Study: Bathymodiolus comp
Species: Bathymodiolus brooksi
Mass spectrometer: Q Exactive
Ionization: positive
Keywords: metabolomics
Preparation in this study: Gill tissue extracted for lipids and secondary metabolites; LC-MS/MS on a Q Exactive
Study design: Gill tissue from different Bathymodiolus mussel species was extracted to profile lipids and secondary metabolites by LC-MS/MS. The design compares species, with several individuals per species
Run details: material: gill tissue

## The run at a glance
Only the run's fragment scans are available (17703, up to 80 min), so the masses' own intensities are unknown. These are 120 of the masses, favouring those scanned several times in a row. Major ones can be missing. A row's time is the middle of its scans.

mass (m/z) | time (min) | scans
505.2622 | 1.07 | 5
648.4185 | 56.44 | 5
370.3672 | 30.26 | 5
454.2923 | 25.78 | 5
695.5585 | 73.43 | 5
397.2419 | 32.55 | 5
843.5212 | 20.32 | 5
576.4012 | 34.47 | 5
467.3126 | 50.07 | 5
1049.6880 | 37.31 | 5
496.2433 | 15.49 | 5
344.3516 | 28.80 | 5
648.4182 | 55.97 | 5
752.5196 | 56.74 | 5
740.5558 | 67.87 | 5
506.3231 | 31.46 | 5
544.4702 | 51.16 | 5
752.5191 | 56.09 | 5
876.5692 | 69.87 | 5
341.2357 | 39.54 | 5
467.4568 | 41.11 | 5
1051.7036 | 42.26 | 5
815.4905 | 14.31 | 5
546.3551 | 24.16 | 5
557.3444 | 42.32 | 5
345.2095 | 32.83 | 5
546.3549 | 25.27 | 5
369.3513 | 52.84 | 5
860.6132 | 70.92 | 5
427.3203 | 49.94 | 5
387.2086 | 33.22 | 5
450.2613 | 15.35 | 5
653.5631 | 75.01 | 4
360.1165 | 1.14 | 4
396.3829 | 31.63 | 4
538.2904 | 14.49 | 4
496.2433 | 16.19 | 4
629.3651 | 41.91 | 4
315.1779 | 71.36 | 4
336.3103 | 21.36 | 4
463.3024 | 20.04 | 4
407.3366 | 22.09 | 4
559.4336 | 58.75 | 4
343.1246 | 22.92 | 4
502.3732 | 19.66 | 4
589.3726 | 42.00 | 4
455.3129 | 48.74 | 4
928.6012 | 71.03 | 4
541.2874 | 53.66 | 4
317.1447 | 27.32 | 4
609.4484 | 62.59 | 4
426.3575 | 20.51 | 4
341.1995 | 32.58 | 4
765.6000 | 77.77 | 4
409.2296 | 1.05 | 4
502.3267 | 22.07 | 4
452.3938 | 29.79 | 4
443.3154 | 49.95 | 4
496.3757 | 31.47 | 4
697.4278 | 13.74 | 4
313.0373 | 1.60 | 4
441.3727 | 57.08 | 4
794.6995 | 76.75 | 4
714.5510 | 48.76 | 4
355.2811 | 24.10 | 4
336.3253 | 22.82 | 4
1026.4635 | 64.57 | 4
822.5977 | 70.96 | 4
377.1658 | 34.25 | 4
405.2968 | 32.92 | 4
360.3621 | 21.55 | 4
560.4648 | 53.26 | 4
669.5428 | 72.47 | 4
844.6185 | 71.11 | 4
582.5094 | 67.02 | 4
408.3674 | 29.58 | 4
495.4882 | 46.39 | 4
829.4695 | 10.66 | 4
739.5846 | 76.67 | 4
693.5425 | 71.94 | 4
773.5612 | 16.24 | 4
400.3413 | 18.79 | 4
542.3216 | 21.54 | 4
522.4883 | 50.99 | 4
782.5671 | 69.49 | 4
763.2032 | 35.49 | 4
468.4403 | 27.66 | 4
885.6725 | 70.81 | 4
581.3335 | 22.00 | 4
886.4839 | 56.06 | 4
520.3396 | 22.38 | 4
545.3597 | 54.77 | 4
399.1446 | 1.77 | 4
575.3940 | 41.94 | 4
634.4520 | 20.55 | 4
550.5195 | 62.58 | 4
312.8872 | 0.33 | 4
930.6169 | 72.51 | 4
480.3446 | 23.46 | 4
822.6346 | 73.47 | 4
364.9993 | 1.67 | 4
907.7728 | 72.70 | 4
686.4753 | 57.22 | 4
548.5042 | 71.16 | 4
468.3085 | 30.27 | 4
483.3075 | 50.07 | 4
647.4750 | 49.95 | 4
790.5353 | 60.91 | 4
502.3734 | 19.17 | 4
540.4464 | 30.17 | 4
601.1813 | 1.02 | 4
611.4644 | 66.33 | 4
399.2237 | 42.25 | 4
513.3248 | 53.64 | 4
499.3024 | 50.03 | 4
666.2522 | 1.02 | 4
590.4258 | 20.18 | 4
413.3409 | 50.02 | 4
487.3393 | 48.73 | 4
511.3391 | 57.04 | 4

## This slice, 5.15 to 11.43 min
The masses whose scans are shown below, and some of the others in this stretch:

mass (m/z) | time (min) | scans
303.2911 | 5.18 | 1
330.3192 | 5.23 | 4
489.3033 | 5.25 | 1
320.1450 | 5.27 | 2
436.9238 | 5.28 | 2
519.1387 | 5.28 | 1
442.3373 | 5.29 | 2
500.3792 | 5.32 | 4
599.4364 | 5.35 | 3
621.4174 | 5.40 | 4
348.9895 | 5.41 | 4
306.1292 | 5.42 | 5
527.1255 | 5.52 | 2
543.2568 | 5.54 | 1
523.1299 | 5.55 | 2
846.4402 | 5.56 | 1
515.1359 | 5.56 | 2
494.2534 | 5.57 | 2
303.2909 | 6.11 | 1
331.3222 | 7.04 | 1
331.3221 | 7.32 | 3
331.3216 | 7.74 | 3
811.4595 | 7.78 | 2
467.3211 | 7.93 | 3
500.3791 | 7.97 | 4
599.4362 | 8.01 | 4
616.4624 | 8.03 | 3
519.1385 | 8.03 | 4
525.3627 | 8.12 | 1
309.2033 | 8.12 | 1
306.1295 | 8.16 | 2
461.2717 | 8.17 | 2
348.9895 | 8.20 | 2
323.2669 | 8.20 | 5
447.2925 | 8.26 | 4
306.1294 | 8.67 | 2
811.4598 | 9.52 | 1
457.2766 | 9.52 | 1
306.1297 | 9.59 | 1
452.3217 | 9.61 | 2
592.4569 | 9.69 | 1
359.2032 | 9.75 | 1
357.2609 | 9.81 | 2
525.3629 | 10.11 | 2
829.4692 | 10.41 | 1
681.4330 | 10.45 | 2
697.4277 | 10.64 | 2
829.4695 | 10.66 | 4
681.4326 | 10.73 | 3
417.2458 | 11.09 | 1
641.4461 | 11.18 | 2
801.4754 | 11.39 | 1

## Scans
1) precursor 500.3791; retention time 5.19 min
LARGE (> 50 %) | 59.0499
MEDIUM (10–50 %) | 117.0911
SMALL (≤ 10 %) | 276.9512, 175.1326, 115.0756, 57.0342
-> [M+NH4]+ of C24H50O9, probably PPG (8), CC(O)COC(C)COC(C)COC(C)COC(C)COC(C)COC(C)COC(C)CO. Likely class: Organooxygen compounds.
Possible structures for C24H50O9 [M+NH4]+ (probability): 72% PPG (8), CC(O)COC(C)COC(C)COC(C)COC(C)COC(C)COC(C)COC(C)CO; 6% CC(O)COC(C)COC(C)COC(C)COCC(C)OCC(C)OCC(C)OCC(C)O; 22% other
Annotated peaks: 57.0342 C3H5O+; 59.0499 C3H7O+; 115.0756 C6H11O2+; 117.0911 C6H13O2+; 175.1326 C9H19O3+

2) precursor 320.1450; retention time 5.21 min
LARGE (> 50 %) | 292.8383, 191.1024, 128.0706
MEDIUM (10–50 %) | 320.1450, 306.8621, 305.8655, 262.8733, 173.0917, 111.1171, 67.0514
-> [M+H]+ of C12H21N3O7; a weak lead is gamma-glutamyl-meso-diaminopimelic acid, NC(CCCC(NC(=O)CCC(N)C(=O)O)C(=O)O)C(=O)O or something close to it.
Possible structures for C12H21N3O7 [M+H]+ (probability): 33% gamma-glutamyl-meso-diaminopimelic acid, NC(CCCC(NC(=O)CCC(N)C(=O)O)C(=O)O)C(=O)O; 67% other
Annotated peaks: 111.1171 C8H15+; 128.0706 C6H10NO2+; 173.0917 C7H13N2O3+; 191.1024 C7H15N2O4+; 320.1450 C12H22N3O7+ precursor

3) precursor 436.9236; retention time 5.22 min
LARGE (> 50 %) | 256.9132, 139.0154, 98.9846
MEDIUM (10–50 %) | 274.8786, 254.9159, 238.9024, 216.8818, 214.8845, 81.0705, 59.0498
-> Likely inorganic or metal-containing ion.

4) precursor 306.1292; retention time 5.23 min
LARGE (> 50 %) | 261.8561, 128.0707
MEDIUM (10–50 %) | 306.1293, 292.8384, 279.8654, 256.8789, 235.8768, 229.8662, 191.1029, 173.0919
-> Ion C11H20N3O7+, likely [M+H]+ of C11H19N3O7; structure open.

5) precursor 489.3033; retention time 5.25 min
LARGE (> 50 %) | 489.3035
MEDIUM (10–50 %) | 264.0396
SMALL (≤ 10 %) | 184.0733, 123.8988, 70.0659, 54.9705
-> Candidate ion formulas, none certain: C23H46NaO9+ 0.11. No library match.

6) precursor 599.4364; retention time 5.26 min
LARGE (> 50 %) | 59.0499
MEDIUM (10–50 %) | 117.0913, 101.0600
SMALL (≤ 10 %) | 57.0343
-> [M+H]+ of C30H62O11; a weak lead is CC(O)COC(C)COC(C)COC(C)COC(C)COCC(C)OCC(C)OCC(C)OCC(C)OCC(C)O or something close to it.
Annotated peaks: 57.0343 C3H5O+; 59.0499 C3H7O+; 101.0600 C5H9O2+; 117.0913 C6H13O2+

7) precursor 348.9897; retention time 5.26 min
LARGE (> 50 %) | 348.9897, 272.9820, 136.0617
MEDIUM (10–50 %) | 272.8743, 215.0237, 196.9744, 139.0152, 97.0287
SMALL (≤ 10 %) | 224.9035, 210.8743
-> Tentatively Tris(1-chloro-2-propyl)phosphate, CC(CCl)OP(=O)(OC(C)CCl)OC(C)CCl (C9H18Cl3O4P, [M+Na]+).

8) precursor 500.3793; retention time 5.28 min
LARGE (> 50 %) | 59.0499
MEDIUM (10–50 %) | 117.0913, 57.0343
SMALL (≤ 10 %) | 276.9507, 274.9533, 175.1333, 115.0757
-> [M+NH4]+ of C24H50O9, probably PPG (8), CC(O)COC(C)COC(C)COC(C)COC(C)COC(C)COC(C)COC(C)CO.
Possible structures for C24H50O9 [M+NH4]+ (probability): 72% PPG (8), CC(O)COC(C)COC(C)COC(C)COC(C)COC(C)COC(C)COC(C)CO; 6% CC(O)COC(C)COC(C)COC(C)COCC(C)OCC(C)OCC(C)OCC(C)O; 22% other
Annotated peaks: 57.0343 C3H5O+; 59.0499 C3H7O+; 117.0913 C6H13O2+; 175.1333 C9H19O3+

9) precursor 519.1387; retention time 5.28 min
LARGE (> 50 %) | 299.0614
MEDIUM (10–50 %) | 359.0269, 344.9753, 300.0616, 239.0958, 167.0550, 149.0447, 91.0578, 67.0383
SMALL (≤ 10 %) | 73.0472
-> Likely siloxane background ion.

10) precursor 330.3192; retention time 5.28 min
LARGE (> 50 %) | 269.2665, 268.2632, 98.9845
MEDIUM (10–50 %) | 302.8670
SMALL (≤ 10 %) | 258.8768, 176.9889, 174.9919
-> Tentative composition C19H41N2O2+. What was isolated is the M+1 isotope of that ion.

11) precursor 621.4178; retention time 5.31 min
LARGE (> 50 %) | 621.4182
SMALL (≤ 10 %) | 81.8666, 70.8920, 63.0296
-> The ion is C30H62NaO11+. Another ion of the same compound would help confirm this.

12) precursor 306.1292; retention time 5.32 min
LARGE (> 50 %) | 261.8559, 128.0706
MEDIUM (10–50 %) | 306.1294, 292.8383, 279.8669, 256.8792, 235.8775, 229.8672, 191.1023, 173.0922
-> Ion C11H20N3O7+, likely [M+H]+ of C11H19N3O7; structure open.

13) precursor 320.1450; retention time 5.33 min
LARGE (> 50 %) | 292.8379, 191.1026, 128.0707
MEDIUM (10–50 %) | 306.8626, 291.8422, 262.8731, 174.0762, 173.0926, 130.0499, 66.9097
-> [M+H]+ of C12H21N3O7; a weak lead is gamma-glutamyl-meso-diaminopimelic acid, NC(CCCC(NC(=O)CCC(N)C(=O)O)C(=O)O)C(=O)O or something close to it.
Possible structures for C12H21N3O7 [M+H]+ (probability): 33% gamma-glutamyl-meso-diaminopimelic acid, NC(CCCC(NC(=O)CCC(N)C(=O)O)C(=O)O)C(=O)O; 67% other
Annotated peaks: 128.0707 C6H10NO2+; 130.0499 C5H8NO3+; 173.0926 C7H13N2O3+; 174.0762 C7H12NO4+; 191.1026 C7H15N2O4+

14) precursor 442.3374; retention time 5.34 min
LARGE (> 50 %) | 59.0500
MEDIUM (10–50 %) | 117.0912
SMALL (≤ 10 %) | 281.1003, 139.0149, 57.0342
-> [M+NH4]+ of C21H44O8, probably PPG (7), CC(O)COC(C)COC(C)COC(C)COC(C)COC(C)COC(C)CO.
Possible structures for C21H44O8 [M+NH4]+ (probability): 83% PPG (7), CC(O)COC(C)COC(C)COC(C)COC(C)COC(C)COC(C)CO; 3% CC(O)COCC(C)OCC(C)OCC(C)OCC(C)OCC(C)OCC(C)O; 14% other
Annotated peaks: 57.0342 C3H5O+; 59.0500 C3H7O+; 117.0912 C6H13O2+

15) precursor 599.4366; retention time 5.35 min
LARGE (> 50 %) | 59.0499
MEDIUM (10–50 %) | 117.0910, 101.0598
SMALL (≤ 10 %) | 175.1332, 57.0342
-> [M+H]+ of C30H62O11; a weak lead is CC(O)COC(C)COC(C)COC(C)COC(C)COCC(C)OCC(C)OCC(C)OCC(C)OCC(C)O or something close to it. Likely class: Organooxygen compounds.
Annotated peaks: 57.0342 C3H5O+; 59.0499 C3H7O+; 101.0598 C5H9O2+; 117.0910 C6H13O2+

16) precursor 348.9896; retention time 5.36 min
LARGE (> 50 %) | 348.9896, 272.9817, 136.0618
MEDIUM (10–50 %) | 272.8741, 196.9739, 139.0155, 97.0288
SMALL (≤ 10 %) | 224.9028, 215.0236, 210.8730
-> Tentatively Tris(1-chloro-2-propyl)phosphate, CC(CCl)OP(=O)(OC(C)CCl)OC(C)CCl (C9H18Cl3O4P, [M+Na]+).

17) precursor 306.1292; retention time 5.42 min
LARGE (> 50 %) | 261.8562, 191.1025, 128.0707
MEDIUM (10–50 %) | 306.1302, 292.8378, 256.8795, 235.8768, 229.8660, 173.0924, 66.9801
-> Ion C11H20N3O7+, likely [M+H]+ of C11H19N3O7; structure open.

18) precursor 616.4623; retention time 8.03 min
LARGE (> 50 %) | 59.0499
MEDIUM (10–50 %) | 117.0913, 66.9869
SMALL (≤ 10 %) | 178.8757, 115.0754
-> Tentatively PPG (10), CC(O)COC(C)COC(C)COC(C)COC(C)COC(C)COC(C)COC(C)COC(C)COC(C)CO (C30H62O11, [M+NH4]+).
Possible structures for C30H62O11 [M+NH4]+ (probability): 57% PPG (10), CC(O)COC(C)COC(C)COC(C)COC(C)COC(C)COC(C)COC(C)COC(C)COC(C)CO; 6% CC(O)COC(C)COC(C)COC(C)COC(C)COCC(C)OCC(C)OCC(C)OCC(C)OCC(C)O; 37% other
Annotated peaks: 59.0499 C3H7O+; 117.0913 C6H13O2+

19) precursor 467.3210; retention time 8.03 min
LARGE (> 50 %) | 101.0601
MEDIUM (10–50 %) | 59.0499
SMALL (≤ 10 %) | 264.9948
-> Tentative composition C23H47O9+.
Possible structures for C23H46O9 [M+H]+ (probability): 11% CC(=O)OC(C)COC(C)COC(C)COC(C)COC(C)COC(C)COC(C)CO (in silico); 89% other
Annotated peaks: 59.0499 C3H7O+; 101.0601 C5H9O2+

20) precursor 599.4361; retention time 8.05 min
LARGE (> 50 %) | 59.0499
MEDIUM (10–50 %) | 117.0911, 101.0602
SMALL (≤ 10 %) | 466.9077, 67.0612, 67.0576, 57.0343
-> [M+H]+ of C30H62O11; a weak lead is CC(O)COC(C)COC(C)COC(C)COC(C)COCC(C)OCC(C)OCC(C)OCC(C)OCC(C)O or something close to it.
Annotated peaks: 57.0343 C3H5O+; 59.0499 C3H7O+; 101.0602 C5H9O2+; 117.0911 C6H13O2+

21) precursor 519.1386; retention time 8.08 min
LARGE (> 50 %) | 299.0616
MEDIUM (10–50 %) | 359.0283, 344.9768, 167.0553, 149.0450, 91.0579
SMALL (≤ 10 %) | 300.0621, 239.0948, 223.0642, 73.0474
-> Likely siloxane background ion.

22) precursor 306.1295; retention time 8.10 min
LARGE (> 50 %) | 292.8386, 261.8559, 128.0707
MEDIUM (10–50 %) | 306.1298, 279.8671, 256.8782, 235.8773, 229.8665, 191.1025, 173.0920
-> Ion C11H20N3O7+, likely [M+H]+ of C11H19N3O7; structure open. Much of the strong signal is not assigned to this ion.

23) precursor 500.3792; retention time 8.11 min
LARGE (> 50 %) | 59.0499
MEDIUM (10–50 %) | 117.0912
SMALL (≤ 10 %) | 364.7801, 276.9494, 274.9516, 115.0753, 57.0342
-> [M+NH4]+ of C24H50O9, probably PPG (8), CC(O)COC(C)COC(C)COC(C)COC(C)COC(C)COC(C)COC(C)CO. Likely class: Organooxygen compounds.
Possible structures for C24H50O9 [M+NH4]+ (probability): 71% PPG (8), CC(O)COC(C)COC(C)COC(C)COC(C)COC(C)COC(C)COC(C)CO; 6% CC(O)COC(C)COC(C)COC(C)COCC(C)OCC(C)OCC(C)OCC(C)O; 23% other
Annotated peaks: 57.0342 C3H5O+; 59.0499 C3H7O+; 117.0912 C6H13O2+

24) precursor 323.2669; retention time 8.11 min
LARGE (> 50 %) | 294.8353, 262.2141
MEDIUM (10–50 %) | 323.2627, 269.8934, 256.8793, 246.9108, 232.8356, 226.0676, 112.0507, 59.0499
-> Tentative composition C17H36N2NaO2+. Much of the strong signal is not assigned to this ion.

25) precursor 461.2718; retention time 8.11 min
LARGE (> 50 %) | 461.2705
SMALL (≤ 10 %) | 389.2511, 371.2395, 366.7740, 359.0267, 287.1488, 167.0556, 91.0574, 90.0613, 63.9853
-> Likely siloxane background ion.

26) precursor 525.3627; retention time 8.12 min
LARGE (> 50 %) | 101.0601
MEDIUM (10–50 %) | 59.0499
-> Tentative composition C26H53O10+.
Annotated peaks: 59.0499 C3H7O+; 101.0601 C5H9O2+

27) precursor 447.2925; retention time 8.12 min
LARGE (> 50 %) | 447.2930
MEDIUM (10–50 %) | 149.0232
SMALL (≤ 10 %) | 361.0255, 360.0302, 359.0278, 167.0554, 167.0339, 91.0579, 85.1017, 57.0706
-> Tentative composition C21H44NaO8+. Another ion of the same compound would help confirm this.

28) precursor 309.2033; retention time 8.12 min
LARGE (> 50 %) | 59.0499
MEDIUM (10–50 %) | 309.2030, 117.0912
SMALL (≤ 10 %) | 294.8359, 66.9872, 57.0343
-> Tentative composition C16H30NaO4+. The call may need more than this one scan.
Possible structures for C16H30O4 [M+Na]+ (probability): 48% 2,2,4-Trimethyl-1,3-pentadienol diisobutyrate, CC(C)C(=O)OCC(C)(C)C(OC(=O)C(C)C)C(C)C; 5% (3-butanoyloxy-2,2,4-trimethylpentyl) butanoate, CCCC(=O)OCC(C)(C)C(OC(=O)CCC)C(C)C; 4% 2,4,4-trimethylpentane-1,3-diyl bis(2-methylpropanoate), CC(C)C(=O)OCC(C)C(OC(=O)C(C)C)C(C)(C)C; 43% other
Annotated peaks: 57.0343 C3H5O+; 59.0499 C3H7O+; 117.0912 C6H13O2+; 309.2030 C16H30NaO4+ precursor

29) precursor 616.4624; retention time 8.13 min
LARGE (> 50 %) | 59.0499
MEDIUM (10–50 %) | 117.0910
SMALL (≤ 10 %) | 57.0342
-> Tentatively PPG (10), CC(O)COC(C)COC(C)COC(C)COC(C)COC(C)COC(C)COC(C)COC(C)COC(C)CO (C30H62O11, [M+NH4]+).
Possible structures for C30H62O11 [M+NH4]+ (probability): 58% PPG (10), CC(O)COC(C)COC(C)COC(C)COC(C)COC(C)COC(C)COC(C)COC(C)COC(C)CO; 6% CC(O)COC(C)COC(C)COC(C)COC(C)COCC(C)OCC(C)OCC(C)OCC(C)OCC(C)O; 36% other
Annotated peaks: 57.0342 C3H5O+; 59.0499 C3H7O+; 117.0910 C6H13O2+

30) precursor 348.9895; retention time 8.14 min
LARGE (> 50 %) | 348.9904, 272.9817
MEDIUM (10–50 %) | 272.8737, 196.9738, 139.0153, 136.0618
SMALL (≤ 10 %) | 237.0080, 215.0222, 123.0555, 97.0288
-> Tentatively Tris(1-chloro-2-propyl)phosphate, CC(CCl)OP(=O)(OC(C)CCl)OC(C)CCl (C9H18Cl3O4P, [M+Na]+).

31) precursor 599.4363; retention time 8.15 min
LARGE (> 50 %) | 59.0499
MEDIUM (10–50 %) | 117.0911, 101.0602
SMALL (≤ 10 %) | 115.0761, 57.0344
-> [M+H]+ of C30H62O11; a weak lead is CC(O)COC(C)COC(C)COC(C)COC(C)COCC(C)OCC(C)OCC(C)OCC(C)OCC(C)O or something close to it.
Annotated peaks: 57.0344 C3H5O+; 59.0499 C3H7O+; 101.0602 C5H9O2+; 117.0911 C6H13O2+

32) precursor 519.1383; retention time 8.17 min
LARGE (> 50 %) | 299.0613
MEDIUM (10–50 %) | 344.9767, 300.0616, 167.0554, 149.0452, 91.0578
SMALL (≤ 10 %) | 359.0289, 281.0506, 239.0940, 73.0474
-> Likely siloxane background ion.

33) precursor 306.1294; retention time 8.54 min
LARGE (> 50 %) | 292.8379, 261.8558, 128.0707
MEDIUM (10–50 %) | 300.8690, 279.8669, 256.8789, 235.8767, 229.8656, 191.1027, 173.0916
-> Ion C11H20N3O7+, likely [M+H]+ of C11H19N3O7; structure open. Much of the strong signal is not assigned to this ion.

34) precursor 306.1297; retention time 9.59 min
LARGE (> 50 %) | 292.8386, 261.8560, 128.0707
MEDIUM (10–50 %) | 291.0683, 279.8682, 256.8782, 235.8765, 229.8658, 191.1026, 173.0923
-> Ion C11H20N3O7+, likely [M+H]+ of C11H19N3O7; structure open. Much of the strong signal is not assigned to this ion.

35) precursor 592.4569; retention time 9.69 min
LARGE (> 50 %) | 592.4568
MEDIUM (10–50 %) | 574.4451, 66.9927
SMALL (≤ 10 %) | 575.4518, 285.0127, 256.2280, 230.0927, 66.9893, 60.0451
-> Tentative composition C35H62NO6+.

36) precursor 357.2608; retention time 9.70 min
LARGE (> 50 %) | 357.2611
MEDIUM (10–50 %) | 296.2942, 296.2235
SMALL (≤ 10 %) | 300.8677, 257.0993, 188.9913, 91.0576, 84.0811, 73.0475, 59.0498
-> Small ions: 84.0811 C5H10N+, 59.0498 C3H7O+. Often a marker: 84.0811 (lysine or pipecolate immonium); isomers are possible. No formula scored well. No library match.

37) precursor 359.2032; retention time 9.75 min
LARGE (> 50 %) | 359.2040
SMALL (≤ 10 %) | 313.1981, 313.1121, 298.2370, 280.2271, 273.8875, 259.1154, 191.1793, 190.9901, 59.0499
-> Precursor loses CH2O2 to 313.1981. No formula scored well. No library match.

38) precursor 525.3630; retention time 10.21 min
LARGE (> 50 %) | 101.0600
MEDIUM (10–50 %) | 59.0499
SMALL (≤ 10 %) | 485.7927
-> Tentative composition C26H53O10+.
Possible structures for C26H52O10 [M+H]+ (probability): 28% CC(=O)OCCCOCCCOCCCOCCCOCCCOCCCOCCCOCCCO; 5% CCCCCCCOCCOCCOCCOCCOCCOCCOCCOCCC(=O)OCC; 67% other
Annotated peaks: 59.0499 C3H7O+; 101.0600 C5H9O2+

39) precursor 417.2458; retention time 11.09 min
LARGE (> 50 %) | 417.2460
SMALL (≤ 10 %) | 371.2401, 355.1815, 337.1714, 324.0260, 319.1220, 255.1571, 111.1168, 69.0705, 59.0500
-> Small ions: 111.1168 C8H15+, 69.0705 C5H9+. No formula scored well. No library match.

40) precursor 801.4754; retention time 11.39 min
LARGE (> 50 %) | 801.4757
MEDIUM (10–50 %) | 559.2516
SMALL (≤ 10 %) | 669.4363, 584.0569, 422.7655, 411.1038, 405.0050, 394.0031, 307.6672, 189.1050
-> Tentative composition C43H70NaO12+.
Annotated peaks: 559.2516 C28H40NaO10+; 669.4363 C38H62NaO8+; 801.4757 C43H70NaO12+ precursor

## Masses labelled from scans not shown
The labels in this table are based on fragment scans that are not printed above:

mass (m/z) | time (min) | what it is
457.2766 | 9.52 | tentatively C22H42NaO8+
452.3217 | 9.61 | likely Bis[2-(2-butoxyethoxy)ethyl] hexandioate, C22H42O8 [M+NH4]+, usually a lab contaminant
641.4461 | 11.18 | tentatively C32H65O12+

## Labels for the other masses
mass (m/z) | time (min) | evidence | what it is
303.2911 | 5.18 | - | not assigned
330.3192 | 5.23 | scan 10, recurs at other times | perhaps an isotope peak of C19H41N2O2+ (perhaps background, or a peak's tail)
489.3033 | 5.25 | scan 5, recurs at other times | not assigned (perhaps background, or a peak's tail)
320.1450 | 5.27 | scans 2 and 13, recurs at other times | tentatively gamma-glutamyl-meso-diaminopimelic acid or an isomer, C12H21N3O7 [M+H]+ (perhaps background, or a peak's tail)
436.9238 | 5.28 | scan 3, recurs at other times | probably an inorganic or metal-containing ion (perhaps background, or a peak's tail)
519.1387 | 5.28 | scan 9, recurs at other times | probably a siloxane background ion (perhaps background, or a peak's tail)
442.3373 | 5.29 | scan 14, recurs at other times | likely PPG (7), C21H44O8 [M+NH4]+, usually a lab contaminant (perhaps background, or a peak's tail)
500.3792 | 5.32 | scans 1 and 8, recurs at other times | likely PPG (8), C24H50O9 [M+NH4]+, usually a lab contaminant (perhaps background, or a peak's tail)
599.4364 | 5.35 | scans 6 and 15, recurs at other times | tentatively CC(O)COC(C)COC(C)COC(C)COC(C)COCC(C)OCC(C)OCC(C)OCC(C)OCC(C)O or an isomer, C30H62O11 [M+H]+, usually a lab contaminant (perhaps background, or a peak's tail)
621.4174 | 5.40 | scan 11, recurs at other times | probably C30H62NaO11+ (perhaps background, or a peak's tail)
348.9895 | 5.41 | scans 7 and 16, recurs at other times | tentatively Tris(1-chloro-2-propyl)phosphate, C9H18Cl3O4P [M+Na]+, usually a lab contaminant (perhaps background, or a peak's tail)
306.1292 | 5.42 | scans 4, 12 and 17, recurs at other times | probably C11H19N3O7 [M+H]+ (perhaps background, or a peak's tail)
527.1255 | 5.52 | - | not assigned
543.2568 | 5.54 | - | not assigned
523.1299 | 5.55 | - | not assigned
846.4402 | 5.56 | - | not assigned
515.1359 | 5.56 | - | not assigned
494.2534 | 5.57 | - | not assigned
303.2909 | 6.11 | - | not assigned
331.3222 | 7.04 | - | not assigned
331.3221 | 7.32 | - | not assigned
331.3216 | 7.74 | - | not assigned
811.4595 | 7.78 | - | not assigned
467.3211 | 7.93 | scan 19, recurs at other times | tentatively C23H47O9+ (perhaps background, or a peak's tail)
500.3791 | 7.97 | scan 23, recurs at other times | likely PPG (8), C24H50O9 [M+NH4]+, usually a lab contaminant (perhaps background, or a peak's tail)
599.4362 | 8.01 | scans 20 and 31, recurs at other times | tentatively CC(O)COC(C)COC(C)COC(C)COC(C)COCC(C)OCC(C)OCC(C)OCC(C)OCC(C)O or an isomer, C30H62O11 [M+H]+, usually a lab contaminant (perhaps background, or a peak's tail)
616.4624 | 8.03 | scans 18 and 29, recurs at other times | tentatively PPG (10), C30H62O11 [M+NH4]+, usually a lab contaminant (perhaps background, or a peak's tail)
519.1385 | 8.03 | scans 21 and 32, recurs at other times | probably a siloxane background ion (perhaps background, or a peak's tail)
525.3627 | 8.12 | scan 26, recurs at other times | tentatively C26H53O10+ (perhaps background, or a peak's tail)
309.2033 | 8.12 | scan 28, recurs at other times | tentatively C16H30NaO4+ (perhaps background, or a peak's tail)
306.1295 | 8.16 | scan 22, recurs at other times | probably C11H19N3O7 [M+H]+ (the spectrum may be mixed) (perhaps background, or a peak's tail)
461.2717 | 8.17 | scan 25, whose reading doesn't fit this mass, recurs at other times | not assigned (perhaps background, or a peak's tail)
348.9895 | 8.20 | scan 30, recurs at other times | tentatively Tris(1-chloro-2-propyl)phosphate, C9H18Cl3O4P [M+Na]+, usually a lab contaminant (perhaps background, or a peak's tail)
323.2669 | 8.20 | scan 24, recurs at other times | tentatively C17H36N2NaO2+ (the spectrum may be mixed) (perhaps background, or a peak's tail)
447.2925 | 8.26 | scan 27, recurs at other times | tentatively C21H44NaO8+ (perhaps background, or a peak's tail)
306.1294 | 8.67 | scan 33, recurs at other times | probably C11H19N3O7 [M+H]+ (the spectrum may be mixed) (perhaps background, or a peak's tail)
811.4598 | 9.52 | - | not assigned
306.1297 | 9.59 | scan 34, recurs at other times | probably C11H19N3O7 [M+H]+ (the spectrum may be mixed) (perhaps background, or a peak's tail)
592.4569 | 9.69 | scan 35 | tentatively C35H62NO6+
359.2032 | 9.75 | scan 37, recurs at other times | not assigned (perhaps background, or a peak's tail)
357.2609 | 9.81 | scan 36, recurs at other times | not assigned (perhaps background, or a peak's tail)
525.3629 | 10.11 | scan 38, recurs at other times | tentatively C26H53O10+ (perhaps background, or a peak's tail)
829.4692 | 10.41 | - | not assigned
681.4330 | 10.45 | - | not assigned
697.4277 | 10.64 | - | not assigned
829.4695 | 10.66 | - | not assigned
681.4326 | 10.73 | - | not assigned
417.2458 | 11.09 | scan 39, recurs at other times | not assigned (perhaps background, or a peak's tail)
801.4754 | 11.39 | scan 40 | tentatively C43H70NaO12+